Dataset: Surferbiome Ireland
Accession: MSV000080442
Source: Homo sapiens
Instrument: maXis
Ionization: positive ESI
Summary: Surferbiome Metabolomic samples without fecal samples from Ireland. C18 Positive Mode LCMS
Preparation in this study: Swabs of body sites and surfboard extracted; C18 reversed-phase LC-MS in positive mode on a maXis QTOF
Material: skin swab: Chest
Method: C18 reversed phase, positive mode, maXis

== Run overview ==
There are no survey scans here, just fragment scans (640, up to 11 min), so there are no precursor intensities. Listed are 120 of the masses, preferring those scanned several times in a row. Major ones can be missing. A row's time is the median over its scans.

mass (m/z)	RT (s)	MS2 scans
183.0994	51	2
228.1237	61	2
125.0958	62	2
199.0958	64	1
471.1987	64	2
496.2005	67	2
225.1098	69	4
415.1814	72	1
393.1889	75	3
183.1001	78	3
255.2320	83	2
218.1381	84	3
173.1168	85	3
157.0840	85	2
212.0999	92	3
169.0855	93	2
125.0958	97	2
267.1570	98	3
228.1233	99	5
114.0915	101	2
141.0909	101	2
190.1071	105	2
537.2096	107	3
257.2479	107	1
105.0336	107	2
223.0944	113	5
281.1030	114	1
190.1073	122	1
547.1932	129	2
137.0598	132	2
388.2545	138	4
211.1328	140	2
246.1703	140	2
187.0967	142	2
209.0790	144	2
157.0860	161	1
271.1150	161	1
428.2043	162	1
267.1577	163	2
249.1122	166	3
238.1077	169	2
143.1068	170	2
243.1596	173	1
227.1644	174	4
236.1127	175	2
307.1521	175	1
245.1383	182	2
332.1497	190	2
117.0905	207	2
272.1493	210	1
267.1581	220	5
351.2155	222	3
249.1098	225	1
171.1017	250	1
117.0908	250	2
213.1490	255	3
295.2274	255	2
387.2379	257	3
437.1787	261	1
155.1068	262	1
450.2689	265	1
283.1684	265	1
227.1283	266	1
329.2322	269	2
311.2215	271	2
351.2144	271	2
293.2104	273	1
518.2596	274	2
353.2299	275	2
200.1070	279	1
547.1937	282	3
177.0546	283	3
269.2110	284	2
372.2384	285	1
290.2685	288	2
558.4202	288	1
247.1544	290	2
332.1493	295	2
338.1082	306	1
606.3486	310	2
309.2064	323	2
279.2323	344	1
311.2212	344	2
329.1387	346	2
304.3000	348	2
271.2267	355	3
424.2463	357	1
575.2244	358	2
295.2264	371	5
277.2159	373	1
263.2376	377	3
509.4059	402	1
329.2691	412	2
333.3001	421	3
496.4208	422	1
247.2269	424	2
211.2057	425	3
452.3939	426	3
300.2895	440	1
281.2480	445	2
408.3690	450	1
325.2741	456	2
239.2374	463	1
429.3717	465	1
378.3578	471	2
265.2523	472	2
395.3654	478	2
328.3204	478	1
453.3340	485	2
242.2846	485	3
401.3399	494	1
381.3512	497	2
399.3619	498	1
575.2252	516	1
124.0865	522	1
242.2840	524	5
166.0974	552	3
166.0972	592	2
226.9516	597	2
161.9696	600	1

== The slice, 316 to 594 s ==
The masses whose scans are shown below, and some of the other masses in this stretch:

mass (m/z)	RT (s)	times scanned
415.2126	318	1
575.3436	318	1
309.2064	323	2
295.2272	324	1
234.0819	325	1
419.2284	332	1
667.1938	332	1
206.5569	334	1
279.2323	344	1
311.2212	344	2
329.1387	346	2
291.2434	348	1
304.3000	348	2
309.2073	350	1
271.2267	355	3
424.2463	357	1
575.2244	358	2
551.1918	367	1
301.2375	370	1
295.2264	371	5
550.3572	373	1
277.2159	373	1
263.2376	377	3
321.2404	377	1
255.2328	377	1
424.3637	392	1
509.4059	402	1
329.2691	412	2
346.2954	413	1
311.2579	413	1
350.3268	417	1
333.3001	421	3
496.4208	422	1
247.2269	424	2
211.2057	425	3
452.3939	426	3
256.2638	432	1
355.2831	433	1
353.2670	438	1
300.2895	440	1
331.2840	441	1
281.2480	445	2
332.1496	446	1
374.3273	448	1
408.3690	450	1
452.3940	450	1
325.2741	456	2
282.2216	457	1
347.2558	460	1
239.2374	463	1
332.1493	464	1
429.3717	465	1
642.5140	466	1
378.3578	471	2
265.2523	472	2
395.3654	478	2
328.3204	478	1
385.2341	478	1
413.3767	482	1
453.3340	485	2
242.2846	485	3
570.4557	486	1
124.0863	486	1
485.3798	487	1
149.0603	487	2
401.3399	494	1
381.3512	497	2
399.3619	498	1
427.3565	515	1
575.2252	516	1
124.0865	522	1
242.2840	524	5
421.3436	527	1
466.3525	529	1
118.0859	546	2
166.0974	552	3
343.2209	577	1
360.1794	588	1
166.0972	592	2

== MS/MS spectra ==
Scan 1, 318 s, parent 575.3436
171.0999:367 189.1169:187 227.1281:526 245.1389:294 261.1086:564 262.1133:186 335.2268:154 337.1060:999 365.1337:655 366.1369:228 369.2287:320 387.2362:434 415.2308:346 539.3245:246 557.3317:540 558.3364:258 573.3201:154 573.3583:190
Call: Tentative composition C29H51O11+. A better scan would help confirm this.

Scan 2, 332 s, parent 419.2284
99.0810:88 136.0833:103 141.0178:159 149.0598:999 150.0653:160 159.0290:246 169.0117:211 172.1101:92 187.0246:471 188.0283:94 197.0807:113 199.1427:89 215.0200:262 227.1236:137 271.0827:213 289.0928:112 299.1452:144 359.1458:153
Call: Ion C20H35O9+, likely [M+H]+ of C20H34O9; structure open. A better scan would help confirm this. Confidence 0.90.
Peak formulas, by exact mass:
99.0810: C6H11O+
141.0178: C6H5O4+
149.0598: C9H9O2+
159.0290: C6H7O5+
187.0246: C7H7O6+
197.0807: C10H13O4+
215.0200: C8H7O7+
289.0928: C12H17O8+

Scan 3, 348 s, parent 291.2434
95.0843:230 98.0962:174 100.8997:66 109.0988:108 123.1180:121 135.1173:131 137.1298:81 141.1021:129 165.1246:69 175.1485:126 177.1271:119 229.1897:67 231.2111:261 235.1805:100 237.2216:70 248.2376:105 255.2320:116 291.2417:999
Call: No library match. No confident formula. Precursor loses HNCO to 248.2376, C4H8 to 235.1805. Fragments with one fitting formula: 135.1173 C10H15+, 98.0962 C6H12N+.

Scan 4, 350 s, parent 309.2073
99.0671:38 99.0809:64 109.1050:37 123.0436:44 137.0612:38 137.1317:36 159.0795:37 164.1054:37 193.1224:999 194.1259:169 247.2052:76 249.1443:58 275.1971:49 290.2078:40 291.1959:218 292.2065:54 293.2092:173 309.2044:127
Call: Composition C18H29O4+; not identified further. A better scan would help confirm this. Confidence 0.91.
Peak formulas, by exact mass:
99.0809: C6H11O+
123.0436: C7H7O2+
193.1224: C12H17O2+
247.2052: C17H27O+
291.1959: C18H27O3+
309.2044: C18H29O4+ precursor

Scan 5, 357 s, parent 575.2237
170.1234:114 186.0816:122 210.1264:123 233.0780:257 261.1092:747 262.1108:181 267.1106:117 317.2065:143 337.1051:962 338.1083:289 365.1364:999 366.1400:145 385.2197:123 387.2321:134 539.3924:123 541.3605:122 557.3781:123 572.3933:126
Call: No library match. No confident formula.

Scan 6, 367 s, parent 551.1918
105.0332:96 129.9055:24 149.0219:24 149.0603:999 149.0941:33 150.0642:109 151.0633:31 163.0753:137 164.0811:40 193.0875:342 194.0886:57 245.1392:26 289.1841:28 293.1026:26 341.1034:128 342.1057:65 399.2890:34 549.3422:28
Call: Tentative composition C30H31O10+. Another ion of the same compound would help confirm this. Confidence 0.55.
Peak formulas, by exact mass:
105.0332: C7H5O+
149.0603: C9H9O2+
163.0753: C10H11O2+
341.1034: C19H17O6+

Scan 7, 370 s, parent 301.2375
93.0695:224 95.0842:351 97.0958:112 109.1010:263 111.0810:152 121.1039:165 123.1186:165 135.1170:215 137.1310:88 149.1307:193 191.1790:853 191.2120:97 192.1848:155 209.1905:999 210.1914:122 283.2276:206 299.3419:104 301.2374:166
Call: Ion C17H33O4+, likely [M+H]+ of C17H32O4; structure open. Confidence 0.80.
Peak formulas, by exact mass:
93.0695: C7H9+
109.1010: C8H13+
111.0810: C7H11O+
135.1170: C10H15+
191.1790: C14H23+
209.1905: C14H25O+
283.2276: C17H31O3+
301.2374: C17H33O4+ precursor

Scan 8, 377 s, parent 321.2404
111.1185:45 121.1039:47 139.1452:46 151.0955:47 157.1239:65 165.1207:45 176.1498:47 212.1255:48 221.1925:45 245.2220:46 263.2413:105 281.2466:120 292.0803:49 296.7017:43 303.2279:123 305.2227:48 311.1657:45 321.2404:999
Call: Tentative composition C18H34NaO3+.

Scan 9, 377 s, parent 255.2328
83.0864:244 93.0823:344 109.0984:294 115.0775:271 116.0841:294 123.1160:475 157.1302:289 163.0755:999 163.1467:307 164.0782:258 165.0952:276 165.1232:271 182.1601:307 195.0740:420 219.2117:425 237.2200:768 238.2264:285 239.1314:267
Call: Composition C16H31O2+; not identified further. Much of the strong signal is not assigned to this ion.

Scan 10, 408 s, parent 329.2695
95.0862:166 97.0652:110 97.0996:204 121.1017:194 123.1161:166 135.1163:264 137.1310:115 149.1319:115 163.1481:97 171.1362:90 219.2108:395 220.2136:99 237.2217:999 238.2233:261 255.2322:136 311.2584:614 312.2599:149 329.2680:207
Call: Likely the lipid MG 16:1 (C19H36O4, [M+H]+). Confidence 0.76.
Peak formulas, by exact mass:
95.0862: C7H11+
97.0652: C6H9O+
121.1017: C9H13+
123.1161: C9H15+
135.1163: C10H15+
149.1319: C11H17+
163.1481: C12H19+
219.2108: C16H27+
237.2217: C16H29O+
255.2322: C16H31O2+
311.2584: C19H35O3+
329.2680: C19H37O4+ precursor

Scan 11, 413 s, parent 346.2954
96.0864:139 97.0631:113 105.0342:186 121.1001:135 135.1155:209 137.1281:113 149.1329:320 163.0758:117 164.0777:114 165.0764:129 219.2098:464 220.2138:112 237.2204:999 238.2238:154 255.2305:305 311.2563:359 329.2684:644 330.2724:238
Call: Elutes with scan 10, and the two masses fit one molecule, C19H36O4, as [M+H]+ there and [M+NH4]+ here. That would make the ion C19H40NO4+.
Peak formulas, by exact mass:
105.0342: C7H5O+
149.1329: C11H17+
219.2098: C16H27+
237.2204: C16H29O+
255.2305: C16H31O2+
311.2563: C19H35O3+
329.2684: C19H37O4+

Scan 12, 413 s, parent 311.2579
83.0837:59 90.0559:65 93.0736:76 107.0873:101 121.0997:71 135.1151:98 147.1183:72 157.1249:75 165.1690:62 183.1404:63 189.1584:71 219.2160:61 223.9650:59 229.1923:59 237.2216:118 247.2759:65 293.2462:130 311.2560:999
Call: Composition C19H35O3+; not identified further.

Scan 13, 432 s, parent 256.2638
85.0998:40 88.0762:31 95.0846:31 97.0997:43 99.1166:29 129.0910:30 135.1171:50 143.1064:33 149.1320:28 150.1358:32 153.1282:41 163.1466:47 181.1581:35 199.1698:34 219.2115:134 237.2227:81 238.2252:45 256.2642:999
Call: Tentative composition C16H34NO+.

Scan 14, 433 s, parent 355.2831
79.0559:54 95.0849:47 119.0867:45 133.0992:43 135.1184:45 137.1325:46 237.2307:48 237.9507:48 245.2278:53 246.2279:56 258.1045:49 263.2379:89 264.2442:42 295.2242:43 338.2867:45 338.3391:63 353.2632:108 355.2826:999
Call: Tentative composition C21H39O4+. A better scan would help confirm this.

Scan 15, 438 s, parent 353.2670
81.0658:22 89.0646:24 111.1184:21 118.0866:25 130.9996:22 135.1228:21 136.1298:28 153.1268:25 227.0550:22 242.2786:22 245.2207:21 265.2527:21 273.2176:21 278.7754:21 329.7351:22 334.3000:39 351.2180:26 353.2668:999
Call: Composition C19H38NaO4+; not identified further. Another ion of the same compound would help confirm this.

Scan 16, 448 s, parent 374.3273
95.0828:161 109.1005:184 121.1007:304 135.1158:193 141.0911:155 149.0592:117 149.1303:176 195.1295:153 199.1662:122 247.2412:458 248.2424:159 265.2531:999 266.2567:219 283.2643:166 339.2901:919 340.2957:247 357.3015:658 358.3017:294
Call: Likely the lipid MG 18:1 (C21H40O4, [M+NH4]+). Confidence 0.88.
Peak formulas, by exact mass:
109.1005: C8H13+
121.1007: C9H13+
135.1158: C10H15+
141.0911: C8H13O2+
247.2412: C18H31+
265.2531: C18H33O+
283.2643: C18H35O2+
339.2901: C21H39O3+
357.3015: C21H41O4+

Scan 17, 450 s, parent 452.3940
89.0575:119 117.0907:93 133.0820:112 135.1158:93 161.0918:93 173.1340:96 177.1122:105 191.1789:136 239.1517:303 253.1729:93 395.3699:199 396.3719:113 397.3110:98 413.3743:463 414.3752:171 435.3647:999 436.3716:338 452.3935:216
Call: Tentative composition C24H54NO6+. A better scan would help confirm this.

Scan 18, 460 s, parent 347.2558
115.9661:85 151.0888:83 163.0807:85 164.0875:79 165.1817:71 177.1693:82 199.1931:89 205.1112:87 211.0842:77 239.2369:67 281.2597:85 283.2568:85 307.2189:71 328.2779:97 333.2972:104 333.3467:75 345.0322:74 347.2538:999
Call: Tentative composition C20H36NaO3+. Another ion of the same compound would help confirm this.

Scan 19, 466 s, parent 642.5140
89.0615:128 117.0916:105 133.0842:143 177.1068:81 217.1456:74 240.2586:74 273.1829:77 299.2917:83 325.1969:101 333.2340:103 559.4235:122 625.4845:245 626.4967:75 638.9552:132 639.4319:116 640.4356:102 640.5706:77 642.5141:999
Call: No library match. No confident formula. Precursor loses NH3 to 625.4845. Fragments with one fitting formula: 117.0916 C6H13O2+.

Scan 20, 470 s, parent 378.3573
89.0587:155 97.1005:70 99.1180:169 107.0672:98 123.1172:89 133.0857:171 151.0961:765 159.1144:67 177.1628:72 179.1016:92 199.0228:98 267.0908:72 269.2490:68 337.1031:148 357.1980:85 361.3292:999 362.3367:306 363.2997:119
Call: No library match. No confident formula. Precursor loses NH3 to 361.3292. Fragments with one fitting formula: 123.1172 C9H15+, 97.1005 C7H13+, 89.0587 C4H9O2+.

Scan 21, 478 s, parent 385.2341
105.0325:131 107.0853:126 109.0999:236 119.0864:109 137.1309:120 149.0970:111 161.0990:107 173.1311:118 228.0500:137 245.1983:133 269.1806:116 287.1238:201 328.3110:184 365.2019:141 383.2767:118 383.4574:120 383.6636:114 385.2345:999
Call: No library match. No confident formula. Fragments with one fitting formula: 149.0970 C10H13O+, 119.0864 C9H11+, 107.0853 C8H11+.

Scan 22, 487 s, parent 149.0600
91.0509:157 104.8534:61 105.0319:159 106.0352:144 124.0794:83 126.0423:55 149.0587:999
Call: Ion C9H9O2+, likely [M+H]+ of C9H8O2; structure open.

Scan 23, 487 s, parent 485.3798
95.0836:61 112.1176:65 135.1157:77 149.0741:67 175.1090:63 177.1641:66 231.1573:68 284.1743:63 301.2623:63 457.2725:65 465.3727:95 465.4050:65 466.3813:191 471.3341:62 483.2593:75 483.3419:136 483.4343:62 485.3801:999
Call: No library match. No confident formula. Precursor loses HF to 465.3727.

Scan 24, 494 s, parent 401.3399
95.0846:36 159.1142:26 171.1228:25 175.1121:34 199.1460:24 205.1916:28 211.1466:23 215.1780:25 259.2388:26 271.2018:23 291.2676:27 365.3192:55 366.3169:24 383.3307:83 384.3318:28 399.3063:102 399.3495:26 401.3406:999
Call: Tentative composition C27H45O2+. A better scan would help confirm this.

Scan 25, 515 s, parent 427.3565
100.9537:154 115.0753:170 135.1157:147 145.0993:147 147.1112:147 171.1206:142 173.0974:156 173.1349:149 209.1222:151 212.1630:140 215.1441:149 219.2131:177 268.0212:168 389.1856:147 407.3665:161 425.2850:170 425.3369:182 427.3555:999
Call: Tentative composition C29H47O2+. A better scan would help confirm this. Much of the strong signal is not assigned to this ion.

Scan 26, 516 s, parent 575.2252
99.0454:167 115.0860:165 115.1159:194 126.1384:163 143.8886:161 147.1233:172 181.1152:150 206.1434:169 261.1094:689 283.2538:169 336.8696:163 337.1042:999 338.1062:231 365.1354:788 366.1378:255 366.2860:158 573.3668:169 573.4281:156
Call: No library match. No confident formula. Fragments with one fitting formula: 147.1233 C5H15N4O+, 115.0860 C5H11N2O+.

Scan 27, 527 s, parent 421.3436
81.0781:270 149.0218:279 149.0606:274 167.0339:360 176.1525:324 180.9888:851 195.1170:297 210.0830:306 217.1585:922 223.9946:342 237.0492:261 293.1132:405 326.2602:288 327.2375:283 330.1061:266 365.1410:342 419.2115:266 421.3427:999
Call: Tentative composition C25H45N2O3+. Much of the strong signal is not assigned to this ion.

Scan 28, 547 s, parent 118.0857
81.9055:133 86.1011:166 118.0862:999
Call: Tentative composition C5H12NO2+. A better scan would help confirm this.

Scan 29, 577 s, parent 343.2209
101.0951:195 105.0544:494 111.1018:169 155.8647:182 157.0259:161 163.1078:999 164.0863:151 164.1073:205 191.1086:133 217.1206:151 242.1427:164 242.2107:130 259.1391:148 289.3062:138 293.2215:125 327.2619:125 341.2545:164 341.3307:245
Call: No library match. No confident formula. Fragments with one fitting formula: 164.1073 C10H14NO+, 105.0544 C4H9O3+.

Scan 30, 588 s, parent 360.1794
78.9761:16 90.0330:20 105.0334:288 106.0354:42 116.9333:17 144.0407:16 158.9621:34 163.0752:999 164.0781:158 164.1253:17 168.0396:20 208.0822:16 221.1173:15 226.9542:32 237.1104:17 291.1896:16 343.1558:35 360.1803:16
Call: Composition C20H26NO5+; not identified further. A better scan would help confirm this. Confidence 0.94.
Peak formulas, by exact mass:
105.0334: C7H5O+
163.0752: C10H11O2+
360.1803: C20H26NO5+ precursor

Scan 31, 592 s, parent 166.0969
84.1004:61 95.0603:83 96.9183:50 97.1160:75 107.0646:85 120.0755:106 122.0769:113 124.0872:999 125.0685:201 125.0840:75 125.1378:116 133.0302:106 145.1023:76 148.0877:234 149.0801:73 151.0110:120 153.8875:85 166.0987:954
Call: Ion C8H12N3O+, likely [M+H]+ of C8H11N3O; structure open. A better scan would help confirm this. Confidence 0.80.
Chance of each structure for C8H11N3O [M+H]+:
N-(2,5-dimethylpyrimidin-4-yl)acetamide, CC(=O)Nc1nc(C)ncc1C (in silico): 0.06
N-(2,6-dimethylpyrimidin-4-yl)acetamide, CC(=O)Nc1cc(C)nc(C)n1 (in silico): 0.04
N-(4,6-dimethylpyrimidin-2-yl)acetamide, CC(=O)Nc1nc(C)cc(C)n1: 0.04
something else: 0.86
Peak formulas, by exact mass:
95.0603: C5H7N2+
124.0872: C6H10N3+
148.0877: C8H10N3+
166.0987: C8H12N3O+ precursor

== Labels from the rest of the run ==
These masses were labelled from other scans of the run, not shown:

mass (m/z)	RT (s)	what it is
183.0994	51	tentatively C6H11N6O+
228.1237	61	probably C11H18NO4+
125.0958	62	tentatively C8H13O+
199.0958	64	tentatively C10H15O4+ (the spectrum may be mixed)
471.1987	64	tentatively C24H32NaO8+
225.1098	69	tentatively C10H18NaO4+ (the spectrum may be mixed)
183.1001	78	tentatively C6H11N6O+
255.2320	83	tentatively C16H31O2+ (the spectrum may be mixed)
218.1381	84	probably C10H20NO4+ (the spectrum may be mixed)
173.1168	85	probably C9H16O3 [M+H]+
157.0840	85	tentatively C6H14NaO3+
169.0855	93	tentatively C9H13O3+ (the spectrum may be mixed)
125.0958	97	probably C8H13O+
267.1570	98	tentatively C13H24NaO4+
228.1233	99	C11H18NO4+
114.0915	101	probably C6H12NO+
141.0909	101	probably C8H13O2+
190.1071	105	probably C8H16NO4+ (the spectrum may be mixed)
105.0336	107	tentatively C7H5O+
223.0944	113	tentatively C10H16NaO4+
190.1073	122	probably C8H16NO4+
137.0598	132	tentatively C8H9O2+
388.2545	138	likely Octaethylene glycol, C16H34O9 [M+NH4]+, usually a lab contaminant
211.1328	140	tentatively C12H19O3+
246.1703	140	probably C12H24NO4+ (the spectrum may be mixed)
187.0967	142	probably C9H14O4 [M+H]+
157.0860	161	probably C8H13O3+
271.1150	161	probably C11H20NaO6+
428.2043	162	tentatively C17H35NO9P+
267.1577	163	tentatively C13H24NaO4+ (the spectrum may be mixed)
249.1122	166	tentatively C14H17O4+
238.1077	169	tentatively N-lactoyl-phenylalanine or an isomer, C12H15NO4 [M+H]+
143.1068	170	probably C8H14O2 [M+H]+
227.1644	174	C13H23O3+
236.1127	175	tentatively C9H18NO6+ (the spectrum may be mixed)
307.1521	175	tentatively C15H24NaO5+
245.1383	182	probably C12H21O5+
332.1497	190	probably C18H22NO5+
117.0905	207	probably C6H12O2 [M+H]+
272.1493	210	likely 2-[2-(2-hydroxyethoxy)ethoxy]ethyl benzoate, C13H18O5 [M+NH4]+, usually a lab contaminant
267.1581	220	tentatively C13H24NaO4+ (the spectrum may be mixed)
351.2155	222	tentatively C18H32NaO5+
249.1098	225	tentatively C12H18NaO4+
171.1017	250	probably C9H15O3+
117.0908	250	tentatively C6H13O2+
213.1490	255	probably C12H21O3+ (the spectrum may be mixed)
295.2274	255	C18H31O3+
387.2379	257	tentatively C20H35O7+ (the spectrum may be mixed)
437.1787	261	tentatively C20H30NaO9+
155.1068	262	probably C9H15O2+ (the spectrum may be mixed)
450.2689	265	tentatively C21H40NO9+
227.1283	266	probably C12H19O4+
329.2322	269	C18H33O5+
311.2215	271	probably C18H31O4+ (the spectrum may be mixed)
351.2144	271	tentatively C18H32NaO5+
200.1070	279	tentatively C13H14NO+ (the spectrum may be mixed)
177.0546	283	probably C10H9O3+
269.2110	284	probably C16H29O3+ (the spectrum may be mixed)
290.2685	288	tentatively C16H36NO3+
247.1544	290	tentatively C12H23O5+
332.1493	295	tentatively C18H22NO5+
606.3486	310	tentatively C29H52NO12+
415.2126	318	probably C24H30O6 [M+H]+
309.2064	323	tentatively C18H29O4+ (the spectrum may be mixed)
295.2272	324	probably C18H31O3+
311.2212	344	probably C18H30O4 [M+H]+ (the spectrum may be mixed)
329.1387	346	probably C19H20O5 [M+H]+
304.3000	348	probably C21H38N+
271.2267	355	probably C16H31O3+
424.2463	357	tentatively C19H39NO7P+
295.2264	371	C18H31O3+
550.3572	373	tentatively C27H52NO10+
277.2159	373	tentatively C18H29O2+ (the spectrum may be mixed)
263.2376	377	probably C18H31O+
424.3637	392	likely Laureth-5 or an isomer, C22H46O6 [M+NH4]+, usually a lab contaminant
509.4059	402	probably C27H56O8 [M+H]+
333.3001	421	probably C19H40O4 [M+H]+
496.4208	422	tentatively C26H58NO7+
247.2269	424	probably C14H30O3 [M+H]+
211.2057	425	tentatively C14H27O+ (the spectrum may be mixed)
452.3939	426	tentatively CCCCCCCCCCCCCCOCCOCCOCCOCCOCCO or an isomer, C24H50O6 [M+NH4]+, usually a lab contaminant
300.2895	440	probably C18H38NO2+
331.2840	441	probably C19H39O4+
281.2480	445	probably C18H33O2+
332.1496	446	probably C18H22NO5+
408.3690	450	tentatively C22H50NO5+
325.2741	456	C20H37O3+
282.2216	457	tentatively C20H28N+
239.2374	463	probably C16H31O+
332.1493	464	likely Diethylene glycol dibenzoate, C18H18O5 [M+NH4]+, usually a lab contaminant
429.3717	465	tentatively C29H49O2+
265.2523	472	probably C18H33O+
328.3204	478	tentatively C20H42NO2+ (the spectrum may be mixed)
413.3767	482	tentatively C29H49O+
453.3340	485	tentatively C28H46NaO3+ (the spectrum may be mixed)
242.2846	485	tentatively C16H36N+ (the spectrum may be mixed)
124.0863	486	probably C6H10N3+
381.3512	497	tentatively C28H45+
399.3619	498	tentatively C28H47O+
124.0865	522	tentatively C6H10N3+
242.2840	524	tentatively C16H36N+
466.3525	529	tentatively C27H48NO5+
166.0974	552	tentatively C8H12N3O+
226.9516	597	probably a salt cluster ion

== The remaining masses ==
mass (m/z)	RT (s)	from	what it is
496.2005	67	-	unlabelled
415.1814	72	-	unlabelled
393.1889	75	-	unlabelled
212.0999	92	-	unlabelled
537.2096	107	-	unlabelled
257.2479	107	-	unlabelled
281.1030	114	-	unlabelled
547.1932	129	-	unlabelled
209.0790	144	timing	probably [M+Na]+ of the molecule that gives 187.0967 (C9H14O4)
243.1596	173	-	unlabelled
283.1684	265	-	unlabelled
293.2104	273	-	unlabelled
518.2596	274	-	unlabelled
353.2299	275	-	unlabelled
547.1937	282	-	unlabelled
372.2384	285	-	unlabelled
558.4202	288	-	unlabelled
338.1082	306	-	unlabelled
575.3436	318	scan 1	tentatively C29H51O11+
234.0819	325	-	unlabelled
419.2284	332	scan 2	probably C20H34O9 [M+H]+
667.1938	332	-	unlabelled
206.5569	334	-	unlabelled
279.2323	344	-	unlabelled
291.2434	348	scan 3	unlabelled
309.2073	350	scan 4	probably C18H29O4+
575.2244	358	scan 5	unlabelled
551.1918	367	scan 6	tentatively C30H31O10+
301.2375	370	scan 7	probably C17H32O4 [M+H]+
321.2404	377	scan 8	tentatively C18H34NaO3+
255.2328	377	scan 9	probably C16H31O2+ (the spectrum may be mixed)
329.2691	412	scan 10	likely MG 16:1, C19H36O4 [M+H]+
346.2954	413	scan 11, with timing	probably [M+NH4]+ of the molecule that gives 329.2691 (likely MG 16:1)
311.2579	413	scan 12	probably C19H35O3+
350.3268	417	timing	probably [M+NH4]+ of the molecule that gives 333.3001 (C19H40O4)
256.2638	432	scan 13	tentatively C16H34NO+
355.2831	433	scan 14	tentatively C21H39O4+
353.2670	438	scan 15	probably C19H38NaO4+
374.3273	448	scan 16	likely MG 18:1, C21H40O4 [M+NH4]+
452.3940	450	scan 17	tentatively C24H54NO6+
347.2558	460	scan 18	tentatively C20H36NaO3+
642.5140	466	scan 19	unlabelled
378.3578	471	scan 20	unlabelled
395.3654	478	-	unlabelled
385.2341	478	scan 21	unlabelled
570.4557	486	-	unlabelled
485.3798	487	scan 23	unlabelled
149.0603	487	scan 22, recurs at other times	probably C9H8O2 [M+H]+ (perhaps background, or a peak's tail)
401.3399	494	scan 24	tentatively C27H45O2+
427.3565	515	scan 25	tentatively C29H47O2+ (the spectrum may be mixed)
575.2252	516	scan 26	unlabelled
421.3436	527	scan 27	tentatively C25H45N2O3+ (the spectrum may be mixed)
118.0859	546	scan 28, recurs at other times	tentatively C5H12NO2+ (perhaps background, or a peak's tail)
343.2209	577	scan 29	unlabelled
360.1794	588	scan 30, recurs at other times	probably C20H26NO5+ (perhaps background, or a peak's tail)
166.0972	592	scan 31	probably C8H11N3O [M+H]+
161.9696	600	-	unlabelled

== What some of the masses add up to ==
- At 142 s, 2 masses probably come from one molecule, C9H14O4: 187.0967 [M+H]+ and 209.0790 [M+Na]+.
- At 412 s, 2 masses probably come from one molecule, likely MG 16:1 (C19H36O4): 329.2691 [M+H]+ and 346.2954 [M+NH4]+.
- At 421 s, 2 masses probably come from one molecule, C19H40O4: 333.3001 [M+H]+ and 350.3268 [M+NH4]+.